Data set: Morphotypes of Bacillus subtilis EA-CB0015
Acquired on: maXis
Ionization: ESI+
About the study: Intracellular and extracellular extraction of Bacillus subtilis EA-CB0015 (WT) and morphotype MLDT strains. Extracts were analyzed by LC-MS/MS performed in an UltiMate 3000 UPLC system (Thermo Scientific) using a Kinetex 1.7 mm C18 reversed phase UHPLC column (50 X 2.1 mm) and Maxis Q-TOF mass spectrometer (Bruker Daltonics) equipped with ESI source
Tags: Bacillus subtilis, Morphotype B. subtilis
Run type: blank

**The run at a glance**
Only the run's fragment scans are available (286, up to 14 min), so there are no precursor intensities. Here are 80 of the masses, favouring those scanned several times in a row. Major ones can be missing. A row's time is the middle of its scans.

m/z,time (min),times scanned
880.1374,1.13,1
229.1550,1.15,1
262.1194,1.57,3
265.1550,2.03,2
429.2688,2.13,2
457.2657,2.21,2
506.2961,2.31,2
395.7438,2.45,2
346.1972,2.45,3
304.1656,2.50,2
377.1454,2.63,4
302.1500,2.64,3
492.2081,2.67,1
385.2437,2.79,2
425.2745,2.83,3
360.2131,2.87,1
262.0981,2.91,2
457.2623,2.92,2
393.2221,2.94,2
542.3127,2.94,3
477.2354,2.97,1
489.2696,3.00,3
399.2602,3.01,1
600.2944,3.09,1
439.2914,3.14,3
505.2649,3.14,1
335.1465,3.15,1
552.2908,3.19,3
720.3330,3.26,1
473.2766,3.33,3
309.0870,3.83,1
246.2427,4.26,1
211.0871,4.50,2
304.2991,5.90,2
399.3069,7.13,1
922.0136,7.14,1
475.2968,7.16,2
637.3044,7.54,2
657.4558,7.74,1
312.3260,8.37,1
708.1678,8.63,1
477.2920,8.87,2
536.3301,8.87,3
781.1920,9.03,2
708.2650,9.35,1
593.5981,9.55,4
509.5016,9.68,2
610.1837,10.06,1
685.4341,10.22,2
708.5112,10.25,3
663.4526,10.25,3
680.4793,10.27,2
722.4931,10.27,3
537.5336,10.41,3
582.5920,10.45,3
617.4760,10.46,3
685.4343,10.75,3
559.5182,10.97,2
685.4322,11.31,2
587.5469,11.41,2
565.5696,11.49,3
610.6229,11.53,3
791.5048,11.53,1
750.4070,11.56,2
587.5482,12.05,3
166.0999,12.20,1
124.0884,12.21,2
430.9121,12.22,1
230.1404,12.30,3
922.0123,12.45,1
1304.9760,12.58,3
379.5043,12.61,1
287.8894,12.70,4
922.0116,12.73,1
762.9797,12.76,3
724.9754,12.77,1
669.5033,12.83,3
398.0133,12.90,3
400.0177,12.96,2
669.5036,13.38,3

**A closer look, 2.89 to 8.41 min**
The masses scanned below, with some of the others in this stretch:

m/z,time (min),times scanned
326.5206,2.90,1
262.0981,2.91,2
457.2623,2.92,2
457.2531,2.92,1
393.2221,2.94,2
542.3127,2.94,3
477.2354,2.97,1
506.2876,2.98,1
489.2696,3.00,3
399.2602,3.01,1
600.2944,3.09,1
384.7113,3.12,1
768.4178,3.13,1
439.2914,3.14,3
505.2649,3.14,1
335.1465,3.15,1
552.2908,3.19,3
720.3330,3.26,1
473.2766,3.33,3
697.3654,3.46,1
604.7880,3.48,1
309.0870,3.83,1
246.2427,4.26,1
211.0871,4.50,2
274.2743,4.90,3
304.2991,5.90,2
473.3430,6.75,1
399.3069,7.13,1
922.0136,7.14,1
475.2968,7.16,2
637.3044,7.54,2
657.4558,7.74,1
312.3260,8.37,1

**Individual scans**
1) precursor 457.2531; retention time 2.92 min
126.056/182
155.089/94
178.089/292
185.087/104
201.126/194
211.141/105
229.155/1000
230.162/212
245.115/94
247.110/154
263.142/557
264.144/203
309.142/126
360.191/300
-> No confident formula. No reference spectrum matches.

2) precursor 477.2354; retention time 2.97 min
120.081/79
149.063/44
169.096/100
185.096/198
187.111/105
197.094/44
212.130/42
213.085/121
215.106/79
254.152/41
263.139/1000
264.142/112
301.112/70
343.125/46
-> Ion formula probably C23H33N4O7+. This scan alone may not settle the call.
Fragment ions:
120.081 = C8H10N+
169.096 = C8H13N2O2+
185.096 = C13H13O+
187.111 = C13H15O+
197.094 = C9H13N2O3+
212.130 = C11H18NO3+
263.139 = C14H19N2O3+
343.125 = C13H19N4O7+

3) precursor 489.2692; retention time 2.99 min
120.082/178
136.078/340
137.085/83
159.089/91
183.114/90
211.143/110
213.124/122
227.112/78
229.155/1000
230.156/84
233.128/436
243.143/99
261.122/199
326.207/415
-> Likely formula C25H36N4O6 ([M+H]+, ion C25H37N4O6+). Likely class: Polypeptides. This scan alone may not settle the call.
Fragment ions:
120.082 = C8H10N+
183.114 = C9H15N2O2+
211.143 = C11H19N2O2+
213.124 = C10H17N2O3+
229.155 = C11H21N2O3+
233.128 = C13H17N2O2+
326.207 = C16H28N3O4+

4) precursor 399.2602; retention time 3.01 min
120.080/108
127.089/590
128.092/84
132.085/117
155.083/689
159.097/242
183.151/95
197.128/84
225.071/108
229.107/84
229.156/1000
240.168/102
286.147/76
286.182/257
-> Likely formula C19H34N4O5 ([M+H]+, ion C19H35N4O5+).
Possible structures for C19H34N4O5 [M+H]+ (probability):
CCC(C)C(N)C(=O)N1CCCC1C(=O)NCC(=O)NC(C(=O)O)C(C)CC: 0.08
CCC(C)C(NC(=O)C1CCCN1C(=O)C(NC(=O)C(C)N)C(C)C)C(=O)O: 0.08
CCC(C)C(N)C(=O)NCC(=O)N1CCCC1C(=O)NC(C(=O)O)C(C)CC (in silico): 0.06
not listed: 0.78
Fragment ions:
120.080 = C8H10N+
155.083 = C7H11N2O2+
183.151 = C10H19N2O+
197.128 = C10H17N2O2+
229.107 = C11H17O5+
229.156 = C11H21N2O3+
286.182 = C18H24NO2+

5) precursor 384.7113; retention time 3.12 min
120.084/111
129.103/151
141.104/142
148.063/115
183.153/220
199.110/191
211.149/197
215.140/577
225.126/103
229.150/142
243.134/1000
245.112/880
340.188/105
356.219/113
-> Small ions: 141.104 C7H13N2O+. No confident formula. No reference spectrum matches.

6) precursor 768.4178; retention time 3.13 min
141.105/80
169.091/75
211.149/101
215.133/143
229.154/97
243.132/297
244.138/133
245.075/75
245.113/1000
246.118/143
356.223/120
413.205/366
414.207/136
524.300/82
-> Ion formula probably C35H58N7O12+. This scan alone may not settle the call.
Fragment ions:
211.149 = C16H19+
243.132 = C6H19N4O6+
245.113 = C10H17N2O5+

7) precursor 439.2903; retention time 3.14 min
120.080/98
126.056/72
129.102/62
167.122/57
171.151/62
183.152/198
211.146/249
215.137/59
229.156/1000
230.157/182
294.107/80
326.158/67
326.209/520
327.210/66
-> Ion formula probably C22H39N4O5+.
Possible structures for C22H38N4O5 [M+H]+ (probability):
CC(C)CC(N)C(=O)N1CCCC1C(=O)N1CCCC1C(=O)NC(CC(C)C)C(=O)O: 0.06
CCC(C)C(N)C(=O)N1CCCC1C(=O)N1CCCC1C(=O)NC(C(=O)O)C(C)CC (in silico): 0.05
CCC(C)C(N)C(=O)N1CCCC1C(=O)N1CCCC1C(=O)NC(CC(C)C)C(=O)O (in silico): 0.03
not listed: 0.86
Fragment ions:
126.056 = C6H8NO2+
129.102 = C6H13N2O+
171.151 = C9H19N2O+
211.146 = C11H19N2O2+
229.156 = C11H21N2O3+
326.209 = C16H28N3O4+

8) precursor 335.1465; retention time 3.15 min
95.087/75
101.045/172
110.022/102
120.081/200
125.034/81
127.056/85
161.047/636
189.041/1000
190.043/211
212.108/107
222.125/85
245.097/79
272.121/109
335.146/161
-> Small ions: 127.056 C10H7+, 120.081 C8H10N+, 95.087 C7H11+. Often a marker: 120.081 (phenylalanine immonium); isomers are possible. No confident formula. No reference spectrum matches.

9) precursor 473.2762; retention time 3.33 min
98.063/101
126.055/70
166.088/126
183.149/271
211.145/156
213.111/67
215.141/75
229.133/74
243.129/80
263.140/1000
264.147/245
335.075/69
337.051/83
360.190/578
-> Likely formula C25H36N4O5 ([M+H]+, ion C25H37N4O5+). This scan alone may not settle the call.
Possible structures for C25H36N4O5 [M+H]+ (probability):
CCC(C)C(N)C(=O)N1CCCC1C(=O)N1CCCC1C(=O)NC(Cc1ccccc1)C(=O)O (in silico): 0.06
CC(C)CC(N)C(=O)N1CCCC1C(=O)N1CCCC1C(=O)NC(Cc1ccccc1)C(=O)O (in silico): 0.05
not listed: 0.89
Fragment ions:
126.055 = C6H8NO2+
166.088 = C9H12NO2+
183.149 = C10H19N2O+
211.145 = C11H19N2O2+
215.141 = C10H19N2O3+
229.133 = C14H17N2O+
263.140 = C14H19N2O3+
360.190 = C19H26N3O4+

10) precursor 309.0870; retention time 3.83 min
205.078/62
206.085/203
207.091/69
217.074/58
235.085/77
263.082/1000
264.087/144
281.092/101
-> [M+H]+ of C17H12N2O4, probably Flazin, O=C(O)c1cc2c([nH]c3ccccc32)c(-c2ccc(CO)o2)n1.
Possible structures for C17H12N2O4 [M+H]+ (probability):
Flazin, O=C(O)c1cc2c([nH]c3ccccc32)c(-c2ccc(CO)o2)n1: 0.80
not listed: 0.20
Fragment ions:
205.078 = C14H9N2+
263.082 = C16H11N2O2+ (CH2O2 lost)
281.092 = C16H13N2O3+ (CO lost)

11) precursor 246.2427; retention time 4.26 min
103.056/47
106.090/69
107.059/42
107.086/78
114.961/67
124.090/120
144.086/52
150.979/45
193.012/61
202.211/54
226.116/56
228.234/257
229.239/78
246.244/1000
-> Ion formula probably C14H32NO2+.

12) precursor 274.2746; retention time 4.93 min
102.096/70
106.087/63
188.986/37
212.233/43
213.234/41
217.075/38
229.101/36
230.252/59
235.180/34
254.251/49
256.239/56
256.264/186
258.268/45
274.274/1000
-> Likely formula C16H35NO2 ([M+H]+, ion C16H36NO2+).

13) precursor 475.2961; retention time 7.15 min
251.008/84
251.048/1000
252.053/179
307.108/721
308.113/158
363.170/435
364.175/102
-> Likely formula C28H43O4P ([M+H]+, ion C28H44O4P+). Likely class: Organic phosphoric acids and derivatives.
Fragment ions:
307.108 = C16H20O4P+
363.170 = C20H28O4P+

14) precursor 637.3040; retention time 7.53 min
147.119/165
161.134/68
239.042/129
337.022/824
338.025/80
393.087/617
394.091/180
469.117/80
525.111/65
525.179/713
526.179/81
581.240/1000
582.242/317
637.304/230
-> Ion formula probably C33H51O8P2+.
Possible structures for C33H50O8P2 [M+H]+ (probability):
CC(C)(C)c1ccc(OP2(=O)OCC3(CO2)COP(=O)(Oc2ccc(C(C)(C)C)cc2C(C)(C)C)OC3)c(C(C)(C)C)c1: 0.47
not listed: 0.53
Fragment ions:
161.134 = C12H17+
393.087 = C15H23O8P2+
469.117 = C21H27O8P2+
525.179 = C25H35O8P2+
581.240 = C29H43O8P2+ (C4H8 lost)
637.304 = C33H51O8P2+ (precursor)

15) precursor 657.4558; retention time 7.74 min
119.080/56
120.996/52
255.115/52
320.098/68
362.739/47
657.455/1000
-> Ion formula C34H66NaO10+; adduct and structure open. Another ion of the same compound would help confirm this.

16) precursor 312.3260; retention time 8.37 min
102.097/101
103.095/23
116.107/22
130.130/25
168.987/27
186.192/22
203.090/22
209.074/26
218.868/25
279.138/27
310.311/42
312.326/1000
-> Ion formula probably C20H42NO+. This scan alone may not settle the call.

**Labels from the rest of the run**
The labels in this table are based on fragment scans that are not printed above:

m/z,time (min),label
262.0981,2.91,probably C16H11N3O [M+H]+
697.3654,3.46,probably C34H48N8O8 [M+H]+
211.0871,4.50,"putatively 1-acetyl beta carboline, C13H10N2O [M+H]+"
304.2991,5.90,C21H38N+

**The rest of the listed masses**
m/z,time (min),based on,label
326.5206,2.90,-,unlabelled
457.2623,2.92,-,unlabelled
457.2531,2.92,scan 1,unlabelled
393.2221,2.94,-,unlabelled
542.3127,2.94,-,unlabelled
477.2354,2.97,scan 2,tentatively C23H33N4O7+
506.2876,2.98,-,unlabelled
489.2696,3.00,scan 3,probably C25H36N4O6 [M+H]+
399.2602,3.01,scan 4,probably C19H34N4O5 [M+H]+
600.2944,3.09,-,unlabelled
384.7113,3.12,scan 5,unlabelled
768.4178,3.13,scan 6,tentatively C35H58N7O12+
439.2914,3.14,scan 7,tentatively C22H39N4O5+
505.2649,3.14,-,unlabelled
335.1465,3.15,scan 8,unlabelled
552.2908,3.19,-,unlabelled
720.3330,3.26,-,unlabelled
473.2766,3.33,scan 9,probably C25H36N4O5 [M+H]+
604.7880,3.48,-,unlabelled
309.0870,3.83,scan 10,"likely Flazin, C17H12N2O4 [M+H]+"
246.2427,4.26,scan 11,tentatively C14H32NO2+
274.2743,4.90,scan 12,probably C16H35NO2 [M+H]+
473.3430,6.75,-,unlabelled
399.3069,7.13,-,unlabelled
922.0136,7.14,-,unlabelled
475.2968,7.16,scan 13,probably C28H43O4P [M+H]+
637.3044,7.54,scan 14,tentatively C33H51O8P2+
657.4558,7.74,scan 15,probably C34H66NaO10+
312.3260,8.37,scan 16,tentatively C20H42NO+